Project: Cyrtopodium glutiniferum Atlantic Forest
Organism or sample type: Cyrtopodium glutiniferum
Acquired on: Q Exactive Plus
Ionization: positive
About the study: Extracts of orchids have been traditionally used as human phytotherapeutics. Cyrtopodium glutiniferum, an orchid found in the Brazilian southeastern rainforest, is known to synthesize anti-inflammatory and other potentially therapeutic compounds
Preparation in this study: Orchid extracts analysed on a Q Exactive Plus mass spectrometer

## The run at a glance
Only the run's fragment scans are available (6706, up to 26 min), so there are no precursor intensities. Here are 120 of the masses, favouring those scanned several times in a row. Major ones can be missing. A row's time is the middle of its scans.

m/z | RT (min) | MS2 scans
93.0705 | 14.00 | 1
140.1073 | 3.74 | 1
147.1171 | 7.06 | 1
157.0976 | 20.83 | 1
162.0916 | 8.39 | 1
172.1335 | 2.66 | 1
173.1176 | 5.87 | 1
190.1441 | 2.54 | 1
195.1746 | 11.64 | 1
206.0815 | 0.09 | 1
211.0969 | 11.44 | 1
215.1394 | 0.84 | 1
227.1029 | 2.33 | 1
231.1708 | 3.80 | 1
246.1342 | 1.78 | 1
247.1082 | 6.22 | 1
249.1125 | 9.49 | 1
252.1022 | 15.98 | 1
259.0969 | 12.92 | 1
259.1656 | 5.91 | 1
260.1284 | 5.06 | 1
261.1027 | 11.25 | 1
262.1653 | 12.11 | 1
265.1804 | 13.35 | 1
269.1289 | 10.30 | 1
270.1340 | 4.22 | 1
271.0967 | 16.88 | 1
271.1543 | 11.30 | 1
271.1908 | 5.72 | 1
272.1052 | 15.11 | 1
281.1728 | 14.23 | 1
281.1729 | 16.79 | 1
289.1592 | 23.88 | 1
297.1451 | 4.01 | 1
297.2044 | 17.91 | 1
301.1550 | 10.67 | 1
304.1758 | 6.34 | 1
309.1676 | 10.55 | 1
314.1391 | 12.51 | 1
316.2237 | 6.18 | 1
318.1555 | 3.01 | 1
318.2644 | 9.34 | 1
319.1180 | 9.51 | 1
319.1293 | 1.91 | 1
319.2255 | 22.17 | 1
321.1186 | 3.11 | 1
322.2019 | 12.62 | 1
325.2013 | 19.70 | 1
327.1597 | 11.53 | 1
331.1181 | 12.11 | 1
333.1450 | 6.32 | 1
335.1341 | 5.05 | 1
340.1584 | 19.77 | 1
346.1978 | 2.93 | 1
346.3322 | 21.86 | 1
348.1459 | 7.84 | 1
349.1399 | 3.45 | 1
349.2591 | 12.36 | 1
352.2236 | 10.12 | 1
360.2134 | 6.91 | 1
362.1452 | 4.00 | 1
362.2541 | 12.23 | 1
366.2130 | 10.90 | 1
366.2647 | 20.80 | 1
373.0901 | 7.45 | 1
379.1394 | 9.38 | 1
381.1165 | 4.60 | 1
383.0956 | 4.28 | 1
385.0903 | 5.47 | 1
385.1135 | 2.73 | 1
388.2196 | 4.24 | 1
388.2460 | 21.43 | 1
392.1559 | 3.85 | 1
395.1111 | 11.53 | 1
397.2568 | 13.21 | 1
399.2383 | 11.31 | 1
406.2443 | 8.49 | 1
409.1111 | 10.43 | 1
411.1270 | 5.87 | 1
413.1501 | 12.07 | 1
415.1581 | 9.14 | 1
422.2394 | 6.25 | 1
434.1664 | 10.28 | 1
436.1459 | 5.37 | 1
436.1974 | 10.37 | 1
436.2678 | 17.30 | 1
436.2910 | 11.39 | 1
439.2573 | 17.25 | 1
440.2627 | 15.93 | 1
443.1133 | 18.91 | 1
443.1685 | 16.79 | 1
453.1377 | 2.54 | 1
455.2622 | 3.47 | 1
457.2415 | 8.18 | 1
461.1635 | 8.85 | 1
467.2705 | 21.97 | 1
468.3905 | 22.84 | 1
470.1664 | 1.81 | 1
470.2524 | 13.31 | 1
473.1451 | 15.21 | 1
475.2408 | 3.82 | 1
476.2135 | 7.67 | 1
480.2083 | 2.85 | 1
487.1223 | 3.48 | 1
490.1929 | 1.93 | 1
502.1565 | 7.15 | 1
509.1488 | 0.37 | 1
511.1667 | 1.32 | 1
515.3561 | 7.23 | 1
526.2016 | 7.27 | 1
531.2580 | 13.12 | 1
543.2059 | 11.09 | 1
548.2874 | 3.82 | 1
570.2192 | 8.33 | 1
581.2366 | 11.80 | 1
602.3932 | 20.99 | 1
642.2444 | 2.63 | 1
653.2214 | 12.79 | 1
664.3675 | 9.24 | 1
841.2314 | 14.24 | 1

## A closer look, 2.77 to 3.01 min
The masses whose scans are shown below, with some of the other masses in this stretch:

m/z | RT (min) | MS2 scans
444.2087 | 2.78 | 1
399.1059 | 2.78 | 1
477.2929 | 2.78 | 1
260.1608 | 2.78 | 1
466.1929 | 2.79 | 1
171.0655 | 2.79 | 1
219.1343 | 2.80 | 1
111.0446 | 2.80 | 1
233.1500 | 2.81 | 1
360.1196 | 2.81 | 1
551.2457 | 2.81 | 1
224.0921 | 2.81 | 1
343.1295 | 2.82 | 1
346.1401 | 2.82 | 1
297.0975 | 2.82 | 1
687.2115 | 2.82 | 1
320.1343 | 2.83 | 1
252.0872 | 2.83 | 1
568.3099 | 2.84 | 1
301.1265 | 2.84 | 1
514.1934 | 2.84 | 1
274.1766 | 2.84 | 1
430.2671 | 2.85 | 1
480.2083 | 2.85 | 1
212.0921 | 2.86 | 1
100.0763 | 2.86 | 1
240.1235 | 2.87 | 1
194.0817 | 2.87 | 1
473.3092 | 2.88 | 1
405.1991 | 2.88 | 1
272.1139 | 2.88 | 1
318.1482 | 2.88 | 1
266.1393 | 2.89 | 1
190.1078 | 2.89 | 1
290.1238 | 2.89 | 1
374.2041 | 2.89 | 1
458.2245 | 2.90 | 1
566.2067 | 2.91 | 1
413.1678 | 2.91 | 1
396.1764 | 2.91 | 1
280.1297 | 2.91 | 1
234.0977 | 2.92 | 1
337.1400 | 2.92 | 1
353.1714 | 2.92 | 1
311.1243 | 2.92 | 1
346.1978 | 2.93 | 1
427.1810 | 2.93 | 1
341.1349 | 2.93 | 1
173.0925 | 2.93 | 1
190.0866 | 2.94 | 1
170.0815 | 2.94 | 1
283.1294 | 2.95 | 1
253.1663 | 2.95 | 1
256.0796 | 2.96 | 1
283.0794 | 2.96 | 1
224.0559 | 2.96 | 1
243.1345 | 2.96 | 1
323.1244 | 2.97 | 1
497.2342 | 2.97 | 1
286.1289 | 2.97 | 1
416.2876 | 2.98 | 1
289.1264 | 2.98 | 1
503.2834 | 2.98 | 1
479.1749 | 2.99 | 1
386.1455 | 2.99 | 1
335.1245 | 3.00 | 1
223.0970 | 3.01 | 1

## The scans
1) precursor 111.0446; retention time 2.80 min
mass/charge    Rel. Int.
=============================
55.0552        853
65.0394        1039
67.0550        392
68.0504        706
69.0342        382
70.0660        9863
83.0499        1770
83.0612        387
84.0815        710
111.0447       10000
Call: Precursor loses CO to 83.0499, CH2O2 to 65.0394. Low-mass fragments fit 83.0499 C5H7O+, 65.0394 C5H5+.

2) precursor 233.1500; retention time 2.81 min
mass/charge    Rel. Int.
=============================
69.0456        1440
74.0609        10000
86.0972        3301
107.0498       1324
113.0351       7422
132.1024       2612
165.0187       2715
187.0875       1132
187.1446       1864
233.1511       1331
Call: Precursor loses CH2O2 to 187.1446. Assigned product ions: 132.1024 C6H14NO2+, 113.0351 C4H5N2O2+, 86.0972 C5H12N+, 74.0609 C3H8NO+. C10H21N2O4+; most likely C10H20N2O4 as [M+H]+. No structure assigned. Estimated probability 0.84. Likely class: Carboxylic acids and derivatives.
Ranked candidates for C10H20N2O4 [M+H]+: Threonylleucine, CC(C)CC(NC(=O)C(N)C(C)O)C(=O)O (19%); other (81%)

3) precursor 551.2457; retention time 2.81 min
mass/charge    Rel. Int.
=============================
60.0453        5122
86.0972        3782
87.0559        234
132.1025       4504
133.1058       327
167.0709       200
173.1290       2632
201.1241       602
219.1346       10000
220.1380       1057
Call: Low-mass fragments fit 173.1290 C8H17N2O2+, 132.1025 C6H14NO2+, 86.0972 C5H12N+. Possible markers: 86.0972 (leucine or isoleucine immonium).

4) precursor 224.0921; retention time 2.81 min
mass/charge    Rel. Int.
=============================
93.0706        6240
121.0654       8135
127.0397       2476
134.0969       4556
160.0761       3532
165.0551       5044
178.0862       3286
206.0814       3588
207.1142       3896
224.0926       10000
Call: Assigned ions: 121.0654 C8H9O+, 93.0706 C7H9+. Ion formula C11H14NO4+; adduct and structure open. Possibly formed in the source. Estimated probability 1.00.

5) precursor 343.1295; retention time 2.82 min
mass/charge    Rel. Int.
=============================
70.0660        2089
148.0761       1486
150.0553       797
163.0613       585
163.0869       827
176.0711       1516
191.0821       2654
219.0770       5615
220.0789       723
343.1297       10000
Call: Tentative formulas, best first: C18H19N2O5+ 0.78. If right, neutral C18H18N2O5, [M+H]+. Under C18H19N2O5+: assigned product ions: 219.0770 C11H11N2O3+, 191.0821 C10H11N2O2+, 70.0660 C4H8N+.

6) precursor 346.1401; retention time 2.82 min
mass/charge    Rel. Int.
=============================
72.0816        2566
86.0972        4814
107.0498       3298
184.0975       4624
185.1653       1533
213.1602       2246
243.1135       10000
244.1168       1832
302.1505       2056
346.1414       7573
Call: Precursor loses CO2 to 302.1505. Low-mass fragments fit 107.0498 C7H7O+, 86.0972 C5H12N+, 72.0816 C4H10N+. Possible markers: 86.0972 (leucine or isoleucine immonium). Tentative formulas, best first: C17H20N3O5+ 0.46.

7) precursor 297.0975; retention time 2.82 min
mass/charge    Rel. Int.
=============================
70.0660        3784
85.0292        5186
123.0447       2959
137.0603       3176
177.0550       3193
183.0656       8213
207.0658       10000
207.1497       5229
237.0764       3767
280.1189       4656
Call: Precursor loses C2H4O2 to 237.0764. Low-mass fragments fit 137.0603 C8H9O2+, 123.0447 C7H7O2+, 85.0292 C4H5O2+, 70.0660 C4H8N+. Possible markers: 70.0660 (proline immonium).

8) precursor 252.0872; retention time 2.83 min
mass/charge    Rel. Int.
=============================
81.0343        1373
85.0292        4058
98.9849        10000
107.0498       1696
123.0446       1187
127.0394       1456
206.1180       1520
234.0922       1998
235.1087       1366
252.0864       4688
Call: Precursor loses C5H7NO3 to 123.0446. Tentative composition C12H14NO5+. This spectrum alone may not be enough to confirm it.

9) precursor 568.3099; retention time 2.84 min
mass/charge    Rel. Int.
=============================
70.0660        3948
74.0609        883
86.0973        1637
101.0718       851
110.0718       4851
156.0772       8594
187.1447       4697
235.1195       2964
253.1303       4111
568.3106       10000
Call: Low-mass fragments fit 156.0772 C6H10N3O2+, 110.0718 C5H8N3+, 86.0973 C5H12N+, 74.0609 C3H8NO+, 70.0660 C4H8N+. Possible markers: 110.0718 (histidine immonium), 86.0973 (leucine or isoleucine immonium), 70.0660 (proline immonium).

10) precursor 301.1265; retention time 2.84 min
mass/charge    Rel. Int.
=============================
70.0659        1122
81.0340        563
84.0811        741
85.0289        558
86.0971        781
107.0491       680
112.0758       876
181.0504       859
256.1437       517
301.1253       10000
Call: Low-mass fragments fit 86.0971 C5H12N+, 85.0289 C4H5O2+, 84.0811 C5H10N+, 81.0340 C5H5O+, 70.0659 C4H8N+. Possible markers: 86.0971 (leucine or isoleucine immonium), 84.0811 (lysine or pipecolate immonium), 70.0659 (proline immonium).

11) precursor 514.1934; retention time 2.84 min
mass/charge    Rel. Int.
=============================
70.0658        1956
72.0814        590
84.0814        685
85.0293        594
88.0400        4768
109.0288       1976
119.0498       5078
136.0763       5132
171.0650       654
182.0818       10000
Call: Low-mass fragments fit 136.0763 C8H10NO+, 109.0288 C6H5O2+, 88.0400 C3H6NO2+, 84.0814 C5H10N+, 70.0658 C4H8N+. Possible markers: 136.0763 (tyrosine immonium), 70.0658 (proline immonium).

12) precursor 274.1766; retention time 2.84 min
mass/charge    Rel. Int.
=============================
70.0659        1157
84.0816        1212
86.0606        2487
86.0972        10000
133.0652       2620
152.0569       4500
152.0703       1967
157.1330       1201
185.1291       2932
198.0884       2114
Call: Fragments: 185.1291 C9H17N2O2+, 133.0652 C9H9O+, 86.0972 C5H12N+, 86.0606 C4H8NO+. Tentative composition C12H24N3O4+. Estimated probability 0.60.
Ranked candidates for C12H23N3O4 [M+H]+: Leu-Ala-Ala, CC(C)CC(N)C(=O)NC(C)C(=O)NC(C)C(=O)O (18%); Ile-Ala-Ala, CCC(C)C(N)C(=O)NC(C)C(=O)NC(C)C(=O)O (11%); Ala-Leu-Ala, CC(C)CC(NC(=O)C(C)N)C(=O)NC(C)C(=O)O (6%); other (65%)

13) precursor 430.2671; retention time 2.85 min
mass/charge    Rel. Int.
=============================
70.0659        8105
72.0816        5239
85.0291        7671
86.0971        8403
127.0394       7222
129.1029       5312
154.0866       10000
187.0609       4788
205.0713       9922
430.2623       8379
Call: Low-mass fragments fit 154.0866 C8H12NO2+, 127.0394 C6H7O3+, 86.0971 C5H12N+, 85.0291 C4H5O2+, 70.0659 C4H8N+. Possible markers: 86.0971 (leucine or isoleucine immonium), 70.0659 (proline immonium).

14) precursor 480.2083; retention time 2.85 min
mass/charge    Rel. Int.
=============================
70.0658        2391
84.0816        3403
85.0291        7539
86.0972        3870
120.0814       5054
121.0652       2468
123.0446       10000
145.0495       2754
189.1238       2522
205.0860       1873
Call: Fragments: 145.0495 C6H9O4+, 123.0446 C7H7O2+, 121.0652 C8H9O+, 85.0291 C4H5O2+. Ion formula C20H34NO12+; adduct and structure open. Estimated probability 1.00.

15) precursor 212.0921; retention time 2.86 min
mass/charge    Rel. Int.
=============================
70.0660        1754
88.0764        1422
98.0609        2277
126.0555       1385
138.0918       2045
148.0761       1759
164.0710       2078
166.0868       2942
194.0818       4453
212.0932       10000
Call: Assigned ions: 194.0818 C10H12NO3+, 166.0868 C9H12NO2+, 164.0710 C9H10NO2+, 98.0609 C5H8NO+. Ion formula C10H14NO4+; adduct and structure open. Estimated probability 0.99.

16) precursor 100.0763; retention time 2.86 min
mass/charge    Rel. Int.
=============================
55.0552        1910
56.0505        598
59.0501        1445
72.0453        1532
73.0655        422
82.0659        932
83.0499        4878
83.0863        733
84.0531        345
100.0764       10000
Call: Fragments: 83.0499 C5H7O+, 72.0453 C3H6NO+, 55.0552 C4H7+. Ion formula C5H10NO+; adduct and structure open. Estimated probability 1.00.

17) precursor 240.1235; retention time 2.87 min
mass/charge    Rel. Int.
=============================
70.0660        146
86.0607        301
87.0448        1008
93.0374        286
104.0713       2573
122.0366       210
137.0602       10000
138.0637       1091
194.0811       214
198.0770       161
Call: Assigned ions: 137.0602 C8H9O2+, 104.0713 C4H10NO2+, 87.0448 C4H7O2+. Ion formula C12H18NO4+; adduct and structure open. Estimated probability 1.00.

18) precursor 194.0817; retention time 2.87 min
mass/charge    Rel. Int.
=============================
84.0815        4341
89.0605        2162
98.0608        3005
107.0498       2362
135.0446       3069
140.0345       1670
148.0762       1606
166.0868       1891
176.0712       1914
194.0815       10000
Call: Precursor loses H2O to 176.0712, CO to 166.0868, CH2O2 to 148.0762. Fragment formulas: 176.0712 C10H10NO2+, 166.0868 C9H12NO2+, 135.0446 C8H7O2+, 107.0498 C7H7O+, 98.0608 C5H8NO+, 89.0605 C4H9O2+. Ion formula C10H12NO3+; adduct and structure open. Estimated probability 1.00.

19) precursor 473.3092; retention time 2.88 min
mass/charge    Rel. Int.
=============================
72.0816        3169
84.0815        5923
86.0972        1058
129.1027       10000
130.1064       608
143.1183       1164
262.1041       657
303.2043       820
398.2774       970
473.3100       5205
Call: Peaks explained: 398.2774 C19H36N5O4+, 143.1183 C7H15N2O+, 129.1027 C6H13N2O+, 86.0972 C5H12N+, 84.0815 C5H10N+, 72.0816 C4H10N+. C21H41N6O6+; most likely C21H40N6O6 as [M+H]+. No structure assigned. Estimated probability 1.00.

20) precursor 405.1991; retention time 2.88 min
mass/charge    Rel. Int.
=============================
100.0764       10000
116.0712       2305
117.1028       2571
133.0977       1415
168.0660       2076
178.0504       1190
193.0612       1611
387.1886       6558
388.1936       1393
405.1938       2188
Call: Assigned product ions: 387.1886 C16H27N4O7+, 193.0612 C9H9N2O3+, 168.0660 C8H10NO3+, 117.1028 C5H13N2O+, 116.0712 C5H10NO2+, 100.0764 C5H10NO+. C16H29N4O8+; most likely C16H28N4O8 as [M+H]+. No structure assigned. Estimated probability 0.99.
Ranked candidates for C16H28N4O8 [M+H]+: CC(=O)NCCCNC(=O)CC(O)(CC(=O)NCCCN(O)C(C)=O)C(=O)O (52%); other (48%)

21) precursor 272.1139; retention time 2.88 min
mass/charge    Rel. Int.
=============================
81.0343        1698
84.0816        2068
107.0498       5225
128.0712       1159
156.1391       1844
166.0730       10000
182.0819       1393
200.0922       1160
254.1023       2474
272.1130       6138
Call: Fragments: 200.0922 C9H14NO4+, 182.0819 C9H12NO3+, 156.1391 C9H18NO+, 107.0498 C7H7O+, 84.0816 C5H10N+, 81.0343 C5H5O+. Tentative composition C12H18NO6+.

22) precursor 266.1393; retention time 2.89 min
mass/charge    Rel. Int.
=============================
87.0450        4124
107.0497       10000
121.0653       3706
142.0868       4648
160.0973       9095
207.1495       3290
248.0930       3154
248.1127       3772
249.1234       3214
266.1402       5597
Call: Fragment formulas: 160.0973 C7H14NO3+, 142.0868 C7H12NO2+, 121.0653 C8H9O+, 107.0497 C7H7O+, 87.0450 C4H7O2+. Ion formula C14H20NO4+; adduct and structure open. Estimated probability 0.99.

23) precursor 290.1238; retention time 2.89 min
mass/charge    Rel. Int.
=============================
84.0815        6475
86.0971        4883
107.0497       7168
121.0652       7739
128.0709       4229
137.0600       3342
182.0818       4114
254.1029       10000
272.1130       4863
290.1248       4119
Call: Fragment formulas: 254.1029 C12H16NO5+, 128.0709 C6H10NO2+, 121.0652 C8H9O+, 107.0497 C7H7O+, 86.0971 C5H12N+, 84.0815 C5H10N+. Ion formula C12H20NO7+; adduct and structure open. Estimated probability 0.99.

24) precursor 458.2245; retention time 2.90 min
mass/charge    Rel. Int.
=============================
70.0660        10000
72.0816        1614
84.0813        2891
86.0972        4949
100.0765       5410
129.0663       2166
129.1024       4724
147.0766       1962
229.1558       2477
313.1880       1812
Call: Low-mass fragments fit 129.0663 C5H9N2O2+, 100.0765 C5H10NO+, 86.0972 C5H12N+, 84.0813 C5H10N+, 70.0660 C4H8N+. Possible markers: 86.0972 (leucine or isoleucine immonium), 84.0813 (lysine or pipecolate immonium), 70.0660 (proline immonium).

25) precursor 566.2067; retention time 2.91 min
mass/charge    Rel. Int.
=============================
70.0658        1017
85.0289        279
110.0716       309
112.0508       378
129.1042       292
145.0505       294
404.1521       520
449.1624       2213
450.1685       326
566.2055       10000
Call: Low-mass fragments fit 145.0505 C6H9O4+, 112.0508 C4H6N3O+, 110.0716 C5H8N3+, 85.0289 C4H5O2+, 70.0658 C4H8N+. Possible markers: 70.0658 (proline immonium).

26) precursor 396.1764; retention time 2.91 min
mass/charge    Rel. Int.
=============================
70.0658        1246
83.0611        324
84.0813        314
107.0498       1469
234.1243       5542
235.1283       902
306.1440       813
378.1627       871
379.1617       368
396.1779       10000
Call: Precursor loses C6H10O5 to 234.1243. Low-mass fragments fit 107.0498 C7H7O+, 84.0813 C5H10N+, 83.0611 C4H7N2+, 70.0658 C4H8N+. Possible markers: 70.0658 (proline immonium). Tentative formulas, best first: C18H26N3O7+ 0.22.

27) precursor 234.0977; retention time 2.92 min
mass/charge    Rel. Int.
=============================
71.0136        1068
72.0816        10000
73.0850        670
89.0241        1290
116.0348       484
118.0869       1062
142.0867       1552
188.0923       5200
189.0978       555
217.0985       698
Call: Assigned ions: 188.0923 C8H14NO4+, 142.0867 C7H12NO2+, 118.0869 C5H12NO2+, 89.0241 C3H5O3+, 72.0816 C4H10N+, 71.0136 C3H3O2+. C9H16NO6+; most likely C9H15NO6 as [M+H]+. No structure assigned. Estimated probability 0.99. Likely class: Carboxylic acids and derivatives.
Ranked candidates for C9H15NO6 [M+H]+: CC(C)C(NC(=O)CC(O)C(=O)O)C(=O)O (45%); CC(C)C(NC(=O)C(O)CC(=O)O)C(=O)O (26%); other (29%)

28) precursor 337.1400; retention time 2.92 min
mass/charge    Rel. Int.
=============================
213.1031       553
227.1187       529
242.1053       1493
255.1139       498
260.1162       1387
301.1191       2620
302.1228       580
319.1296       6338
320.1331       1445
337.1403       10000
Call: Assigned ions: 319.1296 C16H19N2O5+, 301.1191 C16H17N2O4+. C16H21N2O6+; most likely C16H20N2O6 as [M+H]+. No structure assigned. Estimated probability 0.92.

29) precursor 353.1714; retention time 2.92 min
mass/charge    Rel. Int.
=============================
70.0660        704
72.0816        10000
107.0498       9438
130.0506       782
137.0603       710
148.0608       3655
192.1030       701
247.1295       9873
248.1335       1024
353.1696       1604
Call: Assigned ions: 247.1295 C10H19N2O5+, 107.0498 C7H7O+, 72.0816 C4H10N+. C17H25N2O6+; most likely C17H24N2O6 as [M+H]+. No structure assigned. Estimated probability 0.93.

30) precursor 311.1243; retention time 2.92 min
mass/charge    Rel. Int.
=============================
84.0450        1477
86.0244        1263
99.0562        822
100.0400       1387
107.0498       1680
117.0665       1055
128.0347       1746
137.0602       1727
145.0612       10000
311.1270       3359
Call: Fragments: 145.0612 C5H9N2O3+, 128.0347 C5H6NO3+. C14H19N2O6+; most likely C14H18N2O6 as [M+H]+. No structure assigned. Estimated probability 0.96. Likely class: Carboxylic acids and derivatives.

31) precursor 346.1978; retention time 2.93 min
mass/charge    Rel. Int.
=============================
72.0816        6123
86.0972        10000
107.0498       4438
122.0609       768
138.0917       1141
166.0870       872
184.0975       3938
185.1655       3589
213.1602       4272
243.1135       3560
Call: Assigned product ions: 86.0972 C5H12N+, 72.0816 C4H10N+. C15H28N3O6+; most likely C15H27N3O6 as [M+H]+. No structure assigned. Estimated probability 0.92. Likely class: Polypeptides.

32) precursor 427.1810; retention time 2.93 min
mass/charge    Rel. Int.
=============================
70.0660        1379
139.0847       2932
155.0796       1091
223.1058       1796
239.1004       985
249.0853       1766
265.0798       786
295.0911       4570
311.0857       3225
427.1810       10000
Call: Appears at about the same time as scan 20, and together they fit one molecule, C16H28N4O8, as [M+H]+ there and [M+Na]+ here. Tentatively CC(=O)NCCCNC(=O)CC(O)(CC(=O)NCCCN(O)C(C)=O)C(=O)O or a related isomer (C16H28N4O8, [M+Na]+). Estimated probability 0.51.
Ranked candidates for C16H28N4O8 [M+Na]+: CC(=O)NCCCNC(=O)CC(O)(CC(=O)NCCCN(O)C(C)=O)C(=O)O (27%); other (73%)

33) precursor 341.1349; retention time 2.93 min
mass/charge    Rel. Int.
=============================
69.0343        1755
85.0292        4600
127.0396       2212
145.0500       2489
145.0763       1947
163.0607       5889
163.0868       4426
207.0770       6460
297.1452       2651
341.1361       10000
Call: Assigned ions: 207.0770 C10H11N2O3+, 163.0868 C9H11N2O+, 163.0607 C6H11O5+, 85.0292 C4H5O2+. Ion formula C15H21N2O7+; adduct and structure open. Estimated probability 0.98.

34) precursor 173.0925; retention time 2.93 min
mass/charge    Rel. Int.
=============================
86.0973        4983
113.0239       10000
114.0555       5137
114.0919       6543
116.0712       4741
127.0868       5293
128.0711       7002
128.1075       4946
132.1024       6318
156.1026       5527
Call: C7H13N2O3+; most likely C7H12N2O3 as [M+H]+. No structure assigned. Estimated probability 0.84.

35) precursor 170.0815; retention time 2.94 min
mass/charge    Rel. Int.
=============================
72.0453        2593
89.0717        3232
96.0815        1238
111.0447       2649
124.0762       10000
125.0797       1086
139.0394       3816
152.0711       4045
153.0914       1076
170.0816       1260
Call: Assigned product ions: 152.0711 C8H10NO2+, 139.0394 C7H7O3+, 124.0762 C7H10NO+. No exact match. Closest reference: Penicillic acid, C=C(C)C(=O)C(=CC(=O)O)OC ([M+H]+ 171.0652), shifted by -0.9840 (+HN -O). That gives C8H11NO3 ([M+H]+). Treat the relationship as a lead only.

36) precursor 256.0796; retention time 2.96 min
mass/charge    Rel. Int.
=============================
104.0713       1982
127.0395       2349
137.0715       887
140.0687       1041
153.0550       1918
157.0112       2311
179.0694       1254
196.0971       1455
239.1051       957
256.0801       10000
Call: Appears at about the same time as scan 27, and together they fit one molecule, C9H15NO6, as [M+H]+ there and [M+Na]+ here. Tentatively CC(C)C(NC(=O)CC(O)C(=O)O)C(=O)O or a related isomer (C9H15NO6, [M+Na]+). Estimated probability 0.50. Likely class: Carboxylic acids and derivatives. This ion alone may not settle the call.

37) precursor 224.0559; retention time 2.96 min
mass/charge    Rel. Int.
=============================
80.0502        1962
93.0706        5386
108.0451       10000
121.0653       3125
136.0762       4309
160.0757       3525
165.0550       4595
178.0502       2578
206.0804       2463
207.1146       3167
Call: Fragment formulas: 178.0502 C9H8NO3+, 165.0550 C9H9O3+, 136.0762 C8H10NO+, 121.0653 C8H9O+, 108.0451 C6H6NO+, 93.0706 C7H9+. C10H10NO5+; most likely C10H9NO5 as [M+H]+. No structure assigned. Estimated probability 0.84.

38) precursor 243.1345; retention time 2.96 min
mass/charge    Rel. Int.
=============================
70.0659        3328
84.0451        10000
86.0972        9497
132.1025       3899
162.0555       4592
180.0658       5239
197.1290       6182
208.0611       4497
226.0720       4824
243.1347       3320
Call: Assigned ions: 197.1290 C10H17N2O2+, 180.0658 C9H10NO3+, 162.0555 C9H8NO2+, 132.1025 C6H14NO2+, 86.0972 C5H12N+, 84.0451 C4H6NO+. C11H19N2O4+; most likely C11H18N2O4 as [M+H]+. No structure assigned. Estimated probability 0.84.

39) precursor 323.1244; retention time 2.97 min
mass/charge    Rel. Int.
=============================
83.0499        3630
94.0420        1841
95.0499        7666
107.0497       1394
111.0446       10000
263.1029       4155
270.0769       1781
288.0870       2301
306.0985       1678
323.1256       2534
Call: Ion formula C15H19N2O6+; adduct and structure open. Estimated probability 0.99.

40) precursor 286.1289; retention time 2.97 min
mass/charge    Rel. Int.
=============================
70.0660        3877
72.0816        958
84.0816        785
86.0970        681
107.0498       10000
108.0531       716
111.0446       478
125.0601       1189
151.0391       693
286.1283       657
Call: Assigned product ions: 151.0391 C8H7O3+, 125.0601 C7H9O2+, 107.0498 C7H7O+, 84.0816 C5H10N+, 72.0816 C4H10N+, 70.0660 C4H8N+. C13H20NO6+; most likely C13H19NO6 as [M+H]+. No structure assigned. Estimated probability 0.84.
Ranked candidates for C13H19NO6 [M+H]+: NCc1ccccc1OC1OC(CO)C(O)C(O)C1O (25%); other (75%)

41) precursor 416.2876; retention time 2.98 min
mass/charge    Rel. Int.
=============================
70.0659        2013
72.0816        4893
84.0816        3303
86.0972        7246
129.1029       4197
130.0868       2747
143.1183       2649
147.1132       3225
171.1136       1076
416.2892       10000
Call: Assigned product ions: 129.1029 C6H13N2O+, 86.0972 C5H12N+, 72.0816 C4H10N+. C19H38N5O5+; most likely C19H37N5O5 as [M+H]+. No structure assigned. Estimated probability 0.97. Likely class: Polypeptides.

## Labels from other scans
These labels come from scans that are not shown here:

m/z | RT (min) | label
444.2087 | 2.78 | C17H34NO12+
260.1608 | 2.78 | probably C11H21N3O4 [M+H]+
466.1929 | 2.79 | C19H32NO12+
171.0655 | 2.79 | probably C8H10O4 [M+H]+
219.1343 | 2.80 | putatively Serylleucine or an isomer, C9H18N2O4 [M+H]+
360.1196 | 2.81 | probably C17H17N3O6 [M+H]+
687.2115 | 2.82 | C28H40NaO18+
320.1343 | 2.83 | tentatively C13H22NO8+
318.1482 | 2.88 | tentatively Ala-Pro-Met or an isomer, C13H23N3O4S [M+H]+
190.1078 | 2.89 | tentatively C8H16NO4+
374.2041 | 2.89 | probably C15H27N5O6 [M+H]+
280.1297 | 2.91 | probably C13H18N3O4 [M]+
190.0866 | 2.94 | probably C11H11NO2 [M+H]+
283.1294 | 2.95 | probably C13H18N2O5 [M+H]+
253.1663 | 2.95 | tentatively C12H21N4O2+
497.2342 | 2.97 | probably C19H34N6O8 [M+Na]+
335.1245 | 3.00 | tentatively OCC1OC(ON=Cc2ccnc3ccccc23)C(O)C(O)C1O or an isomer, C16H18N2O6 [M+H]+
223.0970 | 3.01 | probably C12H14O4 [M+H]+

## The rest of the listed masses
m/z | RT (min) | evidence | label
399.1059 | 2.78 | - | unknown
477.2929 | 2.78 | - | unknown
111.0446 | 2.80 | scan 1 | unknown
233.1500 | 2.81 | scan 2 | probably C10H20N2O4 [M+H]+
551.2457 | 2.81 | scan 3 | unknown
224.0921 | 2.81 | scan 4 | C11H14NO4+
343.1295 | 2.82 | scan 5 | unknown
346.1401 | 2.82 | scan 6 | unknown
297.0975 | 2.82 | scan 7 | unknown
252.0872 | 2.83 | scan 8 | tentatively C12H14NO5+
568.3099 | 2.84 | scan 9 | unknown
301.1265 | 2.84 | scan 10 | unknown
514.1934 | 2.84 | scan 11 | unknown
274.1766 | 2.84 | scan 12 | tentatively C12H24N3O4+
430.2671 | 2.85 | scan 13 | unknown
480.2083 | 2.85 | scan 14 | C20H34NO12+
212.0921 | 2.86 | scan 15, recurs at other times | C10H14NO4+ (perhaps background, or a peak's tail)
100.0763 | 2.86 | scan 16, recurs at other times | C5H10NO+ (perhaps background, or a peak's tail)
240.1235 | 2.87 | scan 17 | C12H18NO4+
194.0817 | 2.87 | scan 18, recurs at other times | C10H12NO3+ (perhaps background, or a peak's tail)
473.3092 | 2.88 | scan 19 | probably C21H40N6O6 [M+H]+
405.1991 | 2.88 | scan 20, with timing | probably [M+H]+ of the molecule that gives 427.1810 (C16H28N4O8)
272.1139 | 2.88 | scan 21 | tentatively C12H18NO6+
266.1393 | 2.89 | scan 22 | C14H20NO4+
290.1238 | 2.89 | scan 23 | C12H20NO7+
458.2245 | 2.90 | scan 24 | unknown
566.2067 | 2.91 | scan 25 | unknown
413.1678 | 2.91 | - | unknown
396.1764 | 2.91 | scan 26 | unknown
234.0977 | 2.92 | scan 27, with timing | probably [M+H]+ of the molecule that gives 256.0796 (tentatively CC(C)C(NC(=O)CC(O)C(=O)O)C(=O)O or an isomer)
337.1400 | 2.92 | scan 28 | probably C16H20N2O6 [M+H]+
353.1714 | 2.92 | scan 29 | probably C17H24N2O6 [M+H]+
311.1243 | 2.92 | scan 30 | probably C14H18N2O6 [M+H]+
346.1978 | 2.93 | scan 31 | probably C15H27N3O6 [M+H]+
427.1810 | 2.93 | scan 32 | tentatively CC(=O)NCCCNC(=O)CC(O)(CC(=O)NCCCN(O)C(C)=O)C(=O)O or an isomer, C16H28N4O8 [M+Na]+
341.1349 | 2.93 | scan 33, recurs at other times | C15H21N2O7+ (perhaps background, or a peak's tail)
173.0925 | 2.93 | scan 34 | probably C7H12N2O3 [M+H]+
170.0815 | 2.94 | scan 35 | probably C8H11NO3 [M+H]+
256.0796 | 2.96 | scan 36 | tentatively CC(C)C(NC(=O)CC(O)C(=O)O)C(=O)O or an isomer, C9H15NO6 [M+Na]+
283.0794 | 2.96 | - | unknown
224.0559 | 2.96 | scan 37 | probably C10H9NO5 [M+H]+
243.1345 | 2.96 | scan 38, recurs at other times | probably C11H18N2O4 [M+H]+ (perhaps background, or a peak's tail)
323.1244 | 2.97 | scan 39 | C15H19N2O6+
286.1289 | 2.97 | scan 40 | probably C13H19NO6 [M+H]+
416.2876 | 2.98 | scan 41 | probably C19H37N5O5 [M+H]+
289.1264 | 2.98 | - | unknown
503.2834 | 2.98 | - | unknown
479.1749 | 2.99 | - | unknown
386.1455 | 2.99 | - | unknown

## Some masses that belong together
- At 2.93 min, 2 masses probably come from one molecule, tentatively CC(=O)NCCCNC(=O)CC(O)(CC(=O)NCCCN(O)C(C)=O)C(=O)O or an isomer (C16H28N4O8): 427.1810 [M+Na]+ and 405.1991 [M+H]+.
- At 2.96 min, 2 masses probably come from one molecule, tentatively CC(C)C(NC(=O)CC(O)C(=O)O)C(=O)O or an isomer (C9H15NO6): 256.0796 [M+Na]+ and 234.0977 [M+H]+.